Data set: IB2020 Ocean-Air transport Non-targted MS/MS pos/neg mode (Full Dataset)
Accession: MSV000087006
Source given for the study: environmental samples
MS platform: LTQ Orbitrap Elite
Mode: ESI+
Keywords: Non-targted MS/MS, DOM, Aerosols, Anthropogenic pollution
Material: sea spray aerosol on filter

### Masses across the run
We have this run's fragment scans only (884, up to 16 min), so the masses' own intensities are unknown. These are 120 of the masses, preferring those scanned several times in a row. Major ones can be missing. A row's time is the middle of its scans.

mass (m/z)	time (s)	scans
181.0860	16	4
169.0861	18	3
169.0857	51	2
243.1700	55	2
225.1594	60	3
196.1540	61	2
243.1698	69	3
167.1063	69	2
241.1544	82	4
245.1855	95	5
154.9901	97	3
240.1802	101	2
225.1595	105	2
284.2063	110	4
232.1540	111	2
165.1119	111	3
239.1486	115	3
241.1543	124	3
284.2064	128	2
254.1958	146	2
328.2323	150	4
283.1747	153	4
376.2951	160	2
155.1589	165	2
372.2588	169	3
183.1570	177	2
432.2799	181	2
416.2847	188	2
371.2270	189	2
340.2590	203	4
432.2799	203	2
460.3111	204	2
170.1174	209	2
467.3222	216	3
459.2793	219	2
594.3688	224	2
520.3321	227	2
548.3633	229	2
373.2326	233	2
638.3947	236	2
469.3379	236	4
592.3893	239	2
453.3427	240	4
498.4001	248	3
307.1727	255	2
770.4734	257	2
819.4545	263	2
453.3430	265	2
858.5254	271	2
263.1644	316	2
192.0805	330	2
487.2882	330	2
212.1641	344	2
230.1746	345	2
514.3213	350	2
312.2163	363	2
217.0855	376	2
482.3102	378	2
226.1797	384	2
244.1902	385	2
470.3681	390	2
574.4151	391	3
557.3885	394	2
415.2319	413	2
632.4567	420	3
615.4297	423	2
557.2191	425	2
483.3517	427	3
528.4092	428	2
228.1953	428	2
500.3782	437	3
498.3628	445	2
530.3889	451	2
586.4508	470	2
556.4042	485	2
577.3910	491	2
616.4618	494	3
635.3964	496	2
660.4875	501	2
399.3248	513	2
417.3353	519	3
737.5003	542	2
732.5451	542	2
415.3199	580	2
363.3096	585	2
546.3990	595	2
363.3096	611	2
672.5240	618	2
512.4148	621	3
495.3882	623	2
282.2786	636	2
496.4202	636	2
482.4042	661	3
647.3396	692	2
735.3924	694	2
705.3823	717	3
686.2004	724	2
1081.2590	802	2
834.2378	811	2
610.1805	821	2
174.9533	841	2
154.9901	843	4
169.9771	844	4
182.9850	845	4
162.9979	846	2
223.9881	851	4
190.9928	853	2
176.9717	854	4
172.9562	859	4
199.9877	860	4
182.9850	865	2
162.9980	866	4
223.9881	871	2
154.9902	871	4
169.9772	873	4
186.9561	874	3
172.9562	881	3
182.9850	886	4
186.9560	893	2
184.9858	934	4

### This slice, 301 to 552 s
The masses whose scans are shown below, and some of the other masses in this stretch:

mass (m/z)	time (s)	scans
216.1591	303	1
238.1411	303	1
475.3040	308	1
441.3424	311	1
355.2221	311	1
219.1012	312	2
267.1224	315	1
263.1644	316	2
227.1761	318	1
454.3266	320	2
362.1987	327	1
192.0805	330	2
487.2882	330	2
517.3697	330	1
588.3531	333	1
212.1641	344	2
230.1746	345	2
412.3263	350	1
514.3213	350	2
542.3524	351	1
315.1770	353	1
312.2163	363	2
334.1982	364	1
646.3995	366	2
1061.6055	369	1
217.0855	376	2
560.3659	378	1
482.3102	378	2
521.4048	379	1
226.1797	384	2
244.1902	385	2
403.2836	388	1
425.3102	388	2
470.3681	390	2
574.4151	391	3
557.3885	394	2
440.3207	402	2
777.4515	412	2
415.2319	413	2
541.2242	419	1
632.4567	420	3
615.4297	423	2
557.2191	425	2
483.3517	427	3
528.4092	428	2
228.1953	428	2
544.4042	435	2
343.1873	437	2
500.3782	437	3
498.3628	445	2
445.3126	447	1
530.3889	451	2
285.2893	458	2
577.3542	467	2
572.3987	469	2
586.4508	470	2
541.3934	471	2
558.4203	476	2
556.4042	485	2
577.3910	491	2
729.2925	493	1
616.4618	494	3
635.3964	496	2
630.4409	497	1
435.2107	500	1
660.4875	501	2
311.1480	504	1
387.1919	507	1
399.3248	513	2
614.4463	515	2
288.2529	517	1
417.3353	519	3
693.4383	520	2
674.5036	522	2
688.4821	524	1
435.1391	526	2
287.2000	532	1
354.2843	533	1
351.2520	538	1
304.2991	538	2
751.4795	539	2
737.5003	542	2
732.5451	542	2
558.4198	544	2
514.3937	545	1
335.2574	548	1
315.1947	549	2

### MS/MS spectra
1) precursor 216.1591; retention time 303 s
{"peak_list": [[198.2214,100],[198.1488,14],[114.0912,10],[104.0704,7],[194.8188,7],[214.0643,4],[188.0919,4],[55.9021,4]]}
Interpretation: Ion formula C11H22NO3+; adduct and structure open. This scan alone may not settle the call.

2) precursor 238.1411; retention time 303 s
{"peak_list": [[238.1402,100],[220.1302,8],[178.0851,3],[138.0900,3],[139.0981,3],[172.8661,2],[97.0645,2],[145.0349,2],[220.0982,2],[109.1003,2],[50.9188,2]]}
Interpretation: Ion C11H21NNaO3+, likely [M+Na]+ of C11H21NO3; structure open. Another ion of the same compound would help confirm this. Estimated probability 0.77.
Peak assignments: 97.0645 C6H9O+; 109.1003 C8H13+; 138.0900 C8H12NO+; 220.1302 C11H19NNaO2+ loss of H2O; 238.1402 C11H21NNaO3+ (precursor)

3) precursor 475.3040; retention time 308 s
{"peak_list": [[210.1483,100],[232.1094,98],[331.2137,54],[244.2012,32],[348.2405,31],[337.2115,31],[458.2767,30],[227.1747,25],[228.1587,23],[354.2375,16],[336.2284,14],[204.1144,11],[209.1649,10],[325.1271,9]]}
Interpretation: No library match. Ranked ion formulas (unconfirmed): C27H40N4NaO2+ 0.18. Losses from the precursor: NH3 to 458.2767.

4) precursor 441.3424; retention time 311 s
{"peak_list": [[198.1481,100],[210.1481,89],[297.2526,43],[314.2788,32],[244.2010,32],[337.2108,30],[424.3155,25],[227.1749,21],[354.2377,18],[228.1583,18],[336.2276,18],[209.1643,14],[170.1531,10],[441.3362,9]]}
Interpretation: Ion C23H45N4O4+, likely [M+H]+ of C23H44N4O4; structure open. Estimated probability 0.97.
Peak assignments: 170.1531 C10H20NO+; 198.1481 C11H20NO2+; 209.1643 C12H21N2O+; 210.1481 C12H20NO2+; 227.1749 C12H23N2O2+; 228.1583 C12H22NO3+; 244.2010 C12H26N3O2+; 297.2526 C17H33N2O2+; 314.2788 C17H36N3O2+; 336.2276 C20H32O4+•; 354.2377 C18H32N3O4+ loss of C5H13N; 424.3155 C23H42N3O4+ loss of NH3

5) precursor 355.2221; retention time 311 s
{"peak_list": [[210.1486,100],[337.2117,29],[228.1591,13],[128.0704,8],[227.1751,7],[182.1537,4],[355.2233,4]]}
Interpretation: Ion C18H31N2O5+, likely [M+H]+ of C18H30N2O5; structure open. Estimated probability 0.70.
Peak assignments: 128.0704 C6H10NO2+; 182.1537 C11H20NO+; 210.1486 C12H20NO2+; 227.1751 C12H23N2O2+; 228.1591 C12H22NO3+; 337.2117 C18H29N2O4+ loss of H2O; 355.2233 C18H31N2O5+ (precursor)

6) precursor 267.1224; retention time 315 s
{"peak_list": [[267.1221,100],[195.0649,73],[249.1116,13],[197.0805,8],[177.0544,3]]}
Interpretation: Ion C14H19O5+, likely [M+H]+ of C14H18O5; structure open. Estimated probability 0.89.
Peak assignments: 177.0544 C10H9O3+ loss of C4H10O2; 195.0649 C10H11O4+ loss of C4H8O; 197.0805 C10H13O4+ loss of C4H6O; 249.1116 C14H17O4+ loss of H2O; 267.1221 C14H19O5+ (precursor)

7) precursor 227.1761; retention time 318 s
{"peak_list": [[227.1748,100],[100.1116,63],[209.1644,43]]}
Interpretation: Tentatively 1,8-diazacyclotetradecane-2,7-dione, O=C1CCCCC(=O)NCCCCCCN1 (C12H22N2O2, [M+H]+). Estimated probability 0.64.
Ranked candidates for C12H22N2O2 [M+H]+: 1,8-diazacyclotetradecane-2,7-dione, O=C1CCCCC(=O)NCCCCCCN1 (0.64); something else (0.36)
Peak assignments: 100.1116 C6H14N+; 209.1644 C12H21N2O+ loss of H2O; 227.1748 C12H23N2O2+ (precursor)

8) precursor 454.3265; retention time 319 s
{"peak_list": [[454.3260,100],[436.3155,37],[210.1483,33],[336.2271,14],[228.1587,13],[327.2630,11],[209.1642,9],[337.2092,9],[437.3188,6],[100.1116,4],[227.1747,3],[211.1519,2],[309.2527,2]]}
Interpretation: Ion C24H44N3O5+, likely [M+H]+ of C24H43N3O5; structure open. Estimated probability 0.99.
Peak assignments: 100.1116 C6H14N+; 209.1642 C12H21N2O+; 210.1483 C12H20NO2+; 227.1747 C12H23N2O2+; 228.1587 C12H22NO3+; 309.2527 C18H33N2O2+; 327.2630 C18H35N2O3+; 336.2271 C18H30N3O3+; 436.3155 C24H42N3O4+ loss of H2O; 454.3260 C24H44N3O5+ (precursor)

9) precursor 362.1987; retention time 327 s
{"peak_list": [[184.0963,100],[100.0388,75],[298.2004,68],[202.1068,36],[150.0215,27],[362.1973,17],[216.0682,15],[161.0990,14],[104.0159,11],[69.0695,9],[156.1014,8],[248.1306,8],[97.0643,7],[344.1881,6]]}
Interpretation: Ion formula probably C17H32NO5S+. Estimated probability 0.81.
Peak assignments: 69.0695 C5H9+; 97.0643 C6H9O+; 100.0388 C4H6NO2+; 104.0159 C3H6NOS+; 150.0215 C4H8NO3S+; 156.1014 C8H14NO2+; 161.0990 C8H17OS+; 184.0963 C9H14NO3+; 202.1068 C9H16NO4+; 216.0682 C9H14NO3S+; 248.1306 C11H22NO3S+; 298.2004 C16H28NO4+ loss of CH4OS; 344.1881 C17H30NO4S+ loss of H2O; 362.1973 C17H32NO5S+ (precursor)

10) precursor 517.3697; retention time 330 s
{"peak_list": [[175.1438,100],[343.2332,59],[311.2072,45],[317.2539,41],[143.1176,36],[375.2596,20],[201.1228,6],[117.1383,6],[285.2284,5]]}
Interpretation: Ion C24H49N6O6+, likely [M+H]+ of C24H48N6O6; structure open. Estimated probability 0.95.
Ranked candidates for C24H48N6O6 [M+H]+: COC(=O)NCCCCCCNC(=O)NCCCCCCNC(=O)NCCCCCCNC(=O)OC (in silico) (0.21); something else (0.79)
Peak assignments: 117.1383 C6H17N2+; 143.1176 C7H15N2O+; 175.1438 C8H19N2O2+; 201.1228 C9H17N2O3+; 285.2284 C14H29N4O2+; 311.2072 C15H27N4O3+; 317.2539 C15H33N4O3+; 343.2332 C16H31N4O4+; 375.2596 C17H35N4O5+

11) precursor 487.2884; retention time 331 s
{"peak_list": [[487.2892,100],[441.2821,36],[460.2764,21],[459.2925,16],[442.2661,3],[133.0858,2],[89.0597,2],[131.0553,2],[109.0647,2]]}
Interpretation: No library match. Ranked ion formulas (unconfirmed): C24H40N4NaO5+ 0.14. Losses from the precursor: HCN to 460.2764, CO to 459.2925, CH2O2 to 441.2821. Fragments with one fitting formula: 133.0858 C6H13O3+, 89.0597 C4H9O2+.

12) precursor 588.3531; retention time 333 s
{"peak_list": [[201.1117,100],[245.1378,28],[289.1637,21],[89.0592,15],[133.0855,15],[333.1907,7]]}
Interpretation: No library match. Formula: undetermined. Fragments with one fitting formula: 133.0855 C6H13O3+, 89.0592 C4H9O2+. Commonly read as 133.0855 (polyethylene glycol unit), 89.0592 (polyethylene glycol unit), though other structures fit.

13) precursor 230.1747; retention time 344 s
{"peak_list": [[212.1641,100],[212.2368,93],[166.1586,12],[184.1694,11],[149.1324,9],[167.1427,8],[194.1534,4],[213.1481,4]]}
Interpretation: Ion C12H24NO3+, likely [M+H]+ of C12H23NO3; structure open. Estimated probability 0.71.
Peak assignments: 149.1324 C11H17+; 166.1586 C11H20N+ loss of CH2O2 + H2O; 167.1427 C11H19O+ loss of CH5NO2; 184.1694 C11H22NO+ loss of CH2O2; 194.1534 C12H20NO+ loss of 2 H2O; 212.1641 C12H22NO2+ loss of H2O; 213.1481 C12H21O3+ loss of NH3

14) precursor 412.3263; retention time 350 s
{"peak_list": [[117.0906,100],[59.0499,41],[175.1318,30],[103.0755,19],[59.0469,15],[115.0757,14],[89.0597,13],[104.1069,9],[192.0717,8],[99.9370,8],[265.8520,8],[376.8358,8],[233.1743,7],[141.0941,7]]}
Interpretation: Ion C20H46NO7+, likely [M+NH4]+ of C20H42O7; structure open. This scan alone may not settle the call. Estimated probability 0.90.
Ranked candidates for C20H42O7 [M+NH4]+: CCOC(C)COC(C)COC(C)COC(C)COC(C)COC(C)CO (0.35); CCOCC(C)OCC(C)OCC(C)OCC(C)OCC(C)OCC(C)O (0.22); something else (0.43)
Peak assignments: 59.0499 C3H7O+; 89.0597 C4H9O2+; 103.0755 C5H11O2+; 115.0757 C6H11O2+; 117.0906 C6H13O2+; 175.1318 C9H19O3+

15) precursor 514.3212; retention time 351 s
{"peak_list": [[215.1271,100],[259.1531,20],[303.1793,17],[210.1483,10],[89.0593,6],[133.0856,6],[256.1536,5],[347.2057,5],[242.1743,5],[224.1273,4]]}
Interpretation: Ion C23H48NO11+, likely [M+NH4]+ of C23H44O11; structure open. Estimated probability 0.87.
Ranked candidates for C23H44O11 [M+NH4]+: O=C(O)CCCCCCCC(=O)OCCOCCOCCOCCOCCOCCOCCO (in silico) (0.15); O=C(CCCCCCCC(=O)OCCOCCOCCOCCO)OCCOCCOCCO (in silico) (0.07); something else (0.78)
Peak assignments: 89.0593 C4H9O2+; 133.0856 C6H13O3+; 210.1483 C12H20NO2+; 215.1271 C11H19O4+; 224.1273 C12H18NO3+; 242.1743 C13H24NO3+; 256.1536 C13H22NO4+; 259.1531 C13H23O5+

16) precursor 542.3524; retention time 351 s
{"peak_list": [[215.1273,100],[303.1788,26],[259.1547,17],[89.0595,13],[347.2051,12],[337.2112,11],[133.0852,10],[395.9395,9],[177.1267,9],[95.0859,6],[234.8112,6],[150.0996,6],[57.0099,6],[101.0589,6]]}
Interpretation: Ion C25H52NO11+, likely [M+NH4]+ of C25H48O11; structure open. Estimated probability 0.89.
Peak assignments: 89.0595 C4H9O2+; 95.0859 C7H11+; 101.0589 C5H9O2+; 133.0852 C6H13O3+; 177.1267 C12H17O+; 215.1273 C11H19O4+

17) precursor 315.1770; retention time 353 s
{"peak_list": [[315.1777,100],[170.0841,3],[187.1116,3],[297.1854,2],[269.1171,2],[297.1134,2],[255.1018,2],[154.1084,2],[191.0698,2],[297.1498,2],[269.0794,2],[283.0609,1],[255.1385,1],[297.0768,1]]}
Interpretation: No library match. Formula: undetermined. Fragments with one fitting formula: 154.1084 C6H12N5+.

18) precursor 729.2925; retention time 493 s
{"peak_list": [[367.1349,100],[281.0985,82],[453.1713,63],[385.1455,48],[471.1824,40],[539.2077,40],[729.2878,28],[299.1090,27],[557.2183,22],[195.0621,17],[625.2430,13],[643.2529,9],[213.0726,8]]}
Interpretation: Ion C32H50NaO17+, likely [M+Na]+ of C32H50O17; structure open. Estimated probability 1.00.
Ranked candidates for C32H50O17 [M+Na]+: CC(O)CC(=O)OC(C)CC(=O)OC(C)CC(=O)OC(C)CC(=O)OC(C)CC(=O)OC(C)CC(=O)OC(C)CC(=O)OC(C)CC(=O)O (in silico) (0.23); something else (0.77)
Peak assignments: 195.0621 C8H12NaO4+; 213.0726 C8H14NaO5+; 281.0985 C12H18NaO6+; 299.1090 C12H20NaO7+; 367.1349 C16H24NaO8+; 385.1455 C16H26NaO9+; 453.1713 C20H30NaO10+; 471.1824 C20H32NaO11+; 539.2077 C24H36NaO12+; 557.2183 C24H38NaO13+; 625.2430 C28H42NaO14+; 643.2529 C28H44NaO15+ loss of C4H6O2; 729.2878 C32H50NaO17+ (precursor)

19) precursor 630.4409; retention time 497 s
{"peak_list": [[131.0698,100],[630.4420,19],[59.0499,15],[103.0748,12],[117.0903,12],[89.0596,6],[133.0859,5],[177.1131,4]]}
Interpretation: Ion C30H64NO12+, likely [M+NH4]+ of C30H60O12; structure open. Estimated probability 0.94.
Ranked candidates for C30H60O12 [M+NH4]+: CC(O)COC(C)COC(C)COC(C)COC(C)COC(C)COC(C)COC(C)COC(C)COC(C)C(=O)O (in silico) (0.11); CC(O)COC(C)COC(C)COC(C)COC(C)COC(C)COC(C)COC(C)COC(C)COCCC(=O)O (0.04); something else (0.85)
Peak assignments: 59.0499 C3H7O+; 89.0596 C4H9O2+; 103.0748 C5H11O2+; 117.0903 C6H13O2+; 131.0698 C6H11O3+; 133.0859 C6H13O3+; 630.4420 C30H64NO12+ (precursor)

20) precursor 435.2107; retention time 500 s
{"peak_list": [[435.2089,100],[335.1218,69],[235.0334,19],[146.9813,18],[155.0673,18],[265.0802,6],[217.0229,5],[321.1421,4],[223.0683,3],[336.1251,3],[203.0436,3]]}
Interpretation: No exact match. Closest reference: a known compound, CCCCOCCOP(=O)(OCCOCCCC)OCCOCCC(C)O ([M+Na]+ 437.2275), shifted by -2.0157 (-H2). Likely C18H37O8P, observed as [M+Na]+. Probably two fewer hydrogens (one more ring or double bond); the site is not known. The scaffold is a hypothesis.
Peak assignments: 146.9813 C2H5NaO4P+; 155.0673 C6H12NaO3+; 203.0436 C6H13NaO4P+; 217.0229 C6H11NaO5P+; 235.0334 C6H13NaO6P+; 321.1421 C12H27NaO6P+; 335.1218 C12H25NaO7P+; 435.2089 C18H37NaO8P+ (precursor)

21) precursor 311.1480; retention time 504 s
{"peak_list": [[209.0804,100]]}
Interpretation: Ion C16H23O6+, likely [M+H]+ of C16H22O6; structure open. Estimated probability 0.95.
Peak assignments: 209.0804 C11H13O4+

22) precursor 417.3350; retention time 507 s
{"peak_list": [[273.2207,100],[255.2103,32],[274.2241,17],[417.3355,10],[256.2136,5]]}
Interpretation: Neutral formula C27H44O3 ([M+H]+); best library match Tigogenin, SMILES CC1CCC2(OC1)OC1CC3C4CCC5CC(O)CCC5(C)C4CCC3(C)C1C2C.
Peak assignments: 255.2103 C19H27+; 273.2207 C19H29O+; 417.3355 C27H45O3+ (precursor)

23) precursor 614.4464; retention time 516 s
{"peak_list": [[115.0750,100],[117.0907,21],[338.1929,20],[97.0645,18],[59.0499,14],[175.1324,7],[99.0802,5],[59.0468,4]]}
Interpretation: Ion C30H64NO11+, likely [M+NH4]+ of C30H60O11; structure open. Estimated probability 0.93. Likely class: Organooxygen compounds.
Ranked candidates for C30H60O11 [M+NH4]+: CC(O)COC(C)COC(C)COC(C)COC(C)COC(C)COC(C)COC(C)COC(C)COCC1CO1 (in silico) (0.13); something else (0.87)
Peak assignments: 59.0499 C3H7O+; 97.0645 C6H9O+; 99.0802 C6H11O+; 115.0750 C6H11O2+; 117.0907 C6H13O2+; 175.1324 C9H19O3+

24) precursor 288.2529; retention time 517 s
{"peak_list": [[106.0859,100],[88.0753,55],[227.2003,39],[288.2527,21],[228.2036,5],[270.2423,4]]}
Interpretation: Lauryl diethanolamide, C16H33NO3, [M+H]+, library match (level 2). SMILES CCCCCCCCCCCC(=O)N(CCO)CCO Branching and double-bond position are not determined by this spectrum. (Fatty Acyls).
Peak assignments: 88.0753 C4H10NO+; 106.0859 C4H12NO2+; 227.2003 C14H27O2+ loss of C2H7NO; 270.2423 C16H32NO2+ loss of H2O; 288.2527 C16H34NO3+ (precursor)

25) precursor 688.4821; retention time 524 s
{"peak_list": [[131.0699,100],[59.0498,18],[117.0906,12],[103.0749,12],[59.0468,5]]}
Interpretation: Ion C33H70NO13+, likely [M+NH4]+ of C33H66O13; structure open. Estimated probability 0.95.
Ranked candidates for C33H66O13 [M+NH4]+: CC(O)COC(C)COC(C)COC(C)COC(C)COC(C)COC(C)COC(C)COC(C)COC(C)COC(C)C(=O)O (in silico) (0.12); CC(O)COC(C)COC(C)COC(C)COC(C)COC(C)COC(C)COC(C)COC(C)COC(C)COCCC(=O)O (0.06); something else (0.82)
Peak assignments: 59.0498 C3H7O+; 103.0749 C5H11O2+; 117.0906 C6H13O2+; 131.0699 C6H11O3+

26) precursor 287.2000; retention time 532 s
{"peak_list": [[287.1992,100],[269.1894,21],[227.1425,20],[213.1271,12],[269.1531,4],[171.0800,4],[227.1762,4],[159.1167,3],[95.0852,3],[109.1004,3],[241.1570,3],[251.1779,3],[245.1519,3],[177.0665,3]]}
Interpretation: Ion formula C19H27O2+; adduct and structure open. Estimated probability 1.00.
Peak assignments: 95.0852 C7H11+; 109.1004 C8H13+; 159.1167 C12H15+; 171.0800 C12H11O+; 213.1271 C15H17O+ loss of C4H10O; 227.1425 C16H19O+ loss of C3H8O; 241.1570 C17H21O+ loss of C2H6O; 245.1519 C16H21O2+ loss of C3H6; 251.1779 C19H23+ loss of 2 H2O; 269.1894 C19H25O+ loss of H2O; 287.1992 C19H27O2+ (precursor)

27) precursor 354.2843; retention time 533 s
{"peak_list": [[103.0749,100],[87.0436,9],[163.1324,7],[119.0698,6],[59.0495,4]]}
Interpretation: Ion C17H40NO6+, likely [M+NH4]+ of C17H36O6; structure open. Estimated probability 0.92. Likely class: Organooxygen compounds.
Ranked candidates for C17H36O6 [M+NH4]+: CCCCOCCOCCOCOCCOCCOCCCC (0.42); something else (0.58)
Peak assignments: 59.0495 C3H7O+; 87.0436 C4H7O2+; 103.0749 C5H11O2+; 119.0698 C5H11O3+; 163.1324 C8H19O3+

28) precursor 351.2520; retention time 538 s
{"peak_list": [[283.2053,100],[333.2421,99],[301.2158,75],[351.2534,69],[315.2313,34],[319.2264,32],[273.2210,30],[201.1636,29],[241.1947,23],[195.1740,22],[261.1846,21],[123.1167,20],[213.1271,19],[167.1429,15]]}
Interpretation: Ion formula C21H35O4+; adduct and structure open. Estimated probability 1.00. Likely class: Prenol lipids.
Peak assignments: 123.1167 C9H15+; 167.1429 C11H19O+; 195.1740 C13H23O+; 201.1636 C15H21+; 241.1947 C18H25+; 261.1846 C17H25O2+ loss of C4H10O2; 273.2210 C19H29O+ loss of C2H6O3; 283.2053 C20H27O+; 301.2158 C20H29O2+; 315.2313 C21H31O2+ loss of 2 H2O; 319.2264 C20H31O3+ loss of CH4O; 333.2421 C21H33O3+ loss of H2O; 351.2534 C21H35O4+ (precursor)

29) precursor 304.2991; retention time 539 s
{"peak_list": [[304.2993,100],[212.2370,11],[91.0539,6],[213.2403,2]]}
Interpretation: Benzododecinium, CCCCCCCCCCCC[N+](C)(C)Cc1ccccc1 or a close isomer (C21H38N, [M]+). Estimated probability 0.97. Likely class: Benzene and substituted derivatives.
Peak assignments: 91.0539 C7H7+; 212.2370 C14H30N+ loss of C7H8; 304.2993 C21H38N+ (precursor)

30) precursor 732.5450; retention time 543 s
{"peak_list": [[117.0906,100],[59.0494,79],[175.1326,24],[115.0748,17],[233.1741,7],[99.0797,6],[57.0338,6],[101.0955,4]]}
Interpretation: PPG (12), CC(O)COC(C)COC(C)COC(C)COC(C)COC(C)COC(C)COC(C)COC(C)COC(C)COC(C)COC(C)CO; C36H74O13, [M+NH4]+. No standard was run. Estimated probability 0.93. Likely class: Organooxygen compounds.
Ranked candidates for C36H74O13 [M+NH4]+: PPG (12), CC(O)COC(C)COC(C)COC(C)COC(C)COC(C)COC(C)COC(C)COC(C)COC(C)COC(C)COC(C)CO (0.93); something else (0.07)
Peak assignments: 57.0338 C3H5O+; 59.0494 C3H7O+; 99.0797 C6H11O+; 101.0955 C6H13O+; 115.0748 C6H11O2+; 117.0906 C6H13O2+; 175.1326 C9H19O3+; 233.1741 C12H25O4+

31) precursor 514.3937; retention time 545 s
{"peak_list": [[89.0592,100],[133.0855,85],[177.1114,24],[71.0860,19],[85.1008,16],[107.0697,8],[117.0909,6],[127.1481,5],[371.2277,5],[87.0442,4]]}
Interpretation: Ion C25H56NO9+, likely [M+NH4]+ of C25H52O9; structure open. Estimated probability 0.94.
Ranked candidates for C25H52O9 [M+NH4]+: CCCCCCCCCOCCOCCOCCOCCOCCOCCOCCOCCO (0.46); CC(C)CCCCCCOCCOCCOCCOCCOCCOCCOCCOCCO (in silico) (0.03); something else (0.51)
Peak assignments: 71.0860 C5H11+; 85.1008 C6H13+; 87.0442 C4H7O2+; 89.0592 C4H9O2+; 107.0697 C4H11O3+; 117.0909 C6H13O2+; 127.1481 C9H19+; 133.0855 C6H13O3+; 177.1114 C8H17O4+; 371.2277 C16H35O9+

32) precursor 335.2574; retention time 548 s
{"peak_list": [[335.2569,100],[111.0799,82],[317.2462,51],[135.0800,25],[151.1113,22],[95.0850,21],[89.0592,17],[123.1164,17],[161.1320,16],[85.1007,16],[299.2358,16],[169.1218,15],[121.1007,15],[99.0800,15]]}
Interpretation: Ion C21H35O3+, likely [M+H]+ of C21H34O3; structure open. Estimated probability 0.92.
Peak assignments: 85.1007 C6H13+; 95.0850 C7H11+; 99.0800 C6H11O+; 111.0799 C7H11O+; 121.1007 C9H13+; 123.1164 C9H15+; 135.0800 C9H11O+; 151.1113 C10H15O+; 161.1320 C12H17+; 169.1218 C10H17O2+; 299.2358 C21H31O+ loss of 2 H2O; 317.2462 C21H33O2+ loss of H2O; 335.2569 C21H35O3+ (precursor)

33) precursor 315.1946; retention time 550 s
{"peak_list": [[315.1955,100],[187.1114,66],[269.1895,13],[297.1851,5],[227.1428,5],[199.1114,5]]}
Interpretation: Formula C20H26O3, ion [M+H]+. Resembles 1,4a-dimethyl-9-oxo-7-propan-2-yl-3,4,10,10a-tetrahydro-2H-phenanthrene-1-carboxylic acid (CC(C)c1ccc2c(c1)C(=O)CC1C(C)(C(=O)O)CCCC21C) but not peak for peak; possibly an isomer.
Peak assignments: 187.1114 C13H15O+; 199.1114 C14H15O+; 227.1428 C16H19O+ loss of C4H8O2; 269.1895 C19H25O+ loss of CH2O2; 315.1955 C20H27O3+ (precursor)

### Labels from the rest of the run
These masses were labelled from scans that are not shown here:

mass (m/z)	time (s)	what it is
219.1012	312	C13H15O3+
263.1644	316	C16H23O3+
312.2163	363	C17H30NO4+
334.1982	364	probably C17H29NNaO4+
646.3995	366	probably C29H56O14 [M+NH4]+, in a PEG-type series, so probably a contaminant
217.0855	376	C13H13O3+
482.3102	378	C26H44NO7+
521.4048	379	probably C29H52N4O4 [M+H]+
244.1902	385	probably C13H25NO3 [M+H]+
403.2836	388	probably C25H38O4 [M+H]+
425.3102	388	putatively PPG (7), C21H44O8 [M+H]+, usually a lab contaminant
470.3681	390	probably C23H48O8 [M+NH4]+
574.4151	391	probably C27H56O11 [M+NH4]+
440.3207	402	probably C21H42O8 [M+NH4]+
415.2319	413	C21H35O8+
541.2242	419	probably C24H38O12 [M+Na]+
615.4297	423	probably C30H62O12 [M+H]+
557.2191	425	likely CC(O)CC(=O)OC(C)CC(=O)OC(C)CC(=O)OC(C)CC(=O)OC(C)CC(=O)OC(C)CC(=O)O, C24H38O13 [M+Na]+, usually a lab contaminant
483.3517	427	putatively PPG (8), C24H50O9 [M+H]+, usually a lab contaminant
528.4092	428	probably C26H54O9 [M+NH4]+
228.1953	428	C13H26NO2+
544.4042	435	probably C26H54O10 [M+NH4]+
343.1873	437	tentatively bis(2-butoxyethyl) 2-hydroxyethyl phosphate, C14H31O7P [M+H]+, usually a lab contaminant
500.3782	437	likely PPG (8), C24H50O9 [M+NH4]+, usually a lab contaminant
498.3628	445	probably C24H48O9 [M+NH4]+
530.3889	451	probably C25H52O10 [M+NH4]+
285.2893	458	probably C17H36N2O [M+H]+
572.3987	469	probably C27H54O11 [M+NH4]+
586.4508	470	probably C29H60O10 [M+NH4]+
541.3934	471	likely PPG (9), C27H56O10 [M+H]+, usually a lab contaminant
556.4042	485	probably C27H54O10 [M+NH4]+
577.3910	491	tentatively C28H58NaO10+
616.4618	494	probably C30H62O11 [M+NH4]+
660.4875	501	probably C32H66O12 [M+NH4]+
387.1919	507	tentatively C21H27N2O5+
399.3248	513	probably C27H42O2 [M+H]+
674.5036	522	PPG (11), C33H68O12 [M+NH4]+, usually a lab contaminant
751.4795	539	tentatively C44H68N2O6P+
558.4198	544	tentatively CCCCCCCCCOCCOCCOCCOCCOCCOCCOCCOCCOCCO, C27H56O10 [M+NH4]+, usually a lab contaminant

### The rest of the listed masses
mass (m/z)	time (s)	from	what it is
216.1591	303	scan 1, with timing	probably [M+H]+ of the molecule that gives 238.1411 (C11H21NO3)
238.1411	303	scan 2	probably C11H21NO3 [M+Na]+
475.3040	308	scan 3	unassigned
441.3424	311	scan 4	probably C23H44N4O4 [M+H]+
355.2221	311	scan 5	probably C18H30N2O5 [M+H]+
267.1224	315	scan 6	probably C14H18O5 [M+H]+
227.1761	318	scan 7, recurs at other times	tentatively 1,8-diazacyclotetradecane-2,7-dione, C12H22N2O2 [M+H]+, usually a lab contaminant (perhaps background, or a peak's tail)
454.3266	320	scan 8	probably C24H43N3O5 [M+H]+
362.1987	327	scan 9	tentatively C17H32NO5S+
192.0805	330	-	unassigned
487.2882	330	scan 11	unassigned
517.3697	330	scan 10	probably C24H48N6O6 [M+H]+
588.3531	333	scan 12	unassigned
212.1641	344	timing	probably [M+H-H2O]+ of the molecule that gives 230.1746 (C12H23NO3)
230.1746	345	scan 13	probably C12H23NO3 [M+H]+
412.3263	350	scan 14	probably C20H42O7 [M+NH4]+
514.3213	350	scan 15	probably C23H44O11 [M+NH4]+, in a PEG-type series, so probably a contaminant
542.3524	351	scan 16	probably C25H48O11 [M+NH4]+
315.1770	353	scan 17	unassigned
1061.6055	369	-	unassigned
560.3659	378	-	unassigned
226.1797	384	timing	probably [M+H-H2O]+ of the molecule that gives 244.1902 (C13H25NO3)
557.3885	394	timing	probably [M+H]+ of the molecule that gives 574.4151 (C27H56O11)
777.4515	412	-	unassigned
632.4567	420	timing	probably [M+NH4]+ of the molecule that gives 615.4297 (C30H62O12)
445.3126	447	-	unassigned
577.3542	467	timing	probably [M+Na]+ of the molecule that gives 572.3987 (C27H54O11)
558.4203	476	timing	probably [M+NH4]+ of the molecule that gives 541.3934 (likely PPG (9)), usually a lab contaminant
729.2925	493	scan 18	probably C32H50O17 [M+Na]+
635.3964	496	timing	probably [M+Na]+ of the molecule that gives 630.4409 (C30H60O12)
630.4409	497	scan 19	probably C30H60O12 [M+NH4]+
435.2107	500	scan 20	probably C18H37O8P [M+Na]+
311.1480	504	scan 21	probably C16H22O6 [M+H]+
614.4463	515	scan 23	probably C30H60O11 [M+NH4]+
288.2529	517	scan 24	putatively Lauryl diethanolamide or an isomer, C16H33NO3 [M+H]+, usually a lab contaminant
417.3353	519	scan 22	putatively Tigogenin, C27H44O3 [M+H]+
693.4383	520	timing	probably [M+Na]+ of the molecule that gives 688.4821 (C33H66O13)
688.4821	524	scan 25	probably C33H66O13 [M+NH4]+
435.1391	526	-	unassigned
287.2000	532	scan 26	C19H27O2+
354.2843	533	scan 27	probably C17H36O6 [M+NH4]+
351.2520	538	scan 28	C21H35O4+
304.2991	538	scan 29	Benzododecinium or an isomer, C21H38N [M]+, usually a lab contaminant
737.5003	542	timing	probably [M+Na]+ of the molecule that gives 732.5451 (PPG (12)), usually a lab contaminant
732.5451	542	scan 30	PPG (12), C36H74O13 [M+NH4]+, usually a lab contaminant
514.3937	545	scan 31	probably C25H52O9 [M+NH4]+
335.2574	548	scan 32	probably C21H34O3 [M+H]+
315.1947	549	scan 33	tentatively 1,4a-dimethyl-9-oxo-7-propan-2-yl-3,4,10,10a-tetrahydro-2H-phenanthrene-1-carboxylic acid or an isomer, C20H26O3 [M+H]+

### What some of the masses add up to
- At 303 s, 2 masses probably come from one molecule, C11H21NO3: 238.1411 [M+Na]+ and 216.1591 [M+H]+.
- At 345 s, 2 masses probably come from one molecule, C12H23NO3: 230.1746 [M+H]+ and 212.1641 [M+H-H2O]+.
- At 385 s, 2 masses probably come from one molecule, C13H25NO3: 244.1902 [M+H]+ and 226.1797 [M+H-H2O]+.
- At 391 s, 2 masses probably come from one molecule, C27H56O11: 574.4151 [M+NH4]+ and 557.3885 [M+H]+.
- At 423 s, 2 masses probably come from one molecule, C30H62O12: 615.4297 [M+H]+ and 632.4567 [M+NH4]+.
- At 469 s, 2 masses probably come from one molecule, C27H54O11: 572.3987 [M+NH4]+ and 577.3542 [M+Na]+.
- At 471 s, 2 masses probably come from one molecule, likely PPG (9) (C27H56O10), usually a lab contaminant: 541.3934 [M+H]+ and 558.4203 [M+NH4]+.
- At 497 s, 2 masses probably come from one molecule, C30H60O12: 630.4409 [M+NH4]+ and 635.3964 [M+Na]+.
- At 524 s, 2 masses probably come from one molecule, C33H66O13: 688.4821 [M+NH4]+ and 693.4383 [M+Na]+.
- At 542 s, 2 masses probably come from one molecule, PPG (12) (C36H74O13), usually a lab contaminant: 732.5451 [M+NH4]+ and 737.5003 [M+Na]+.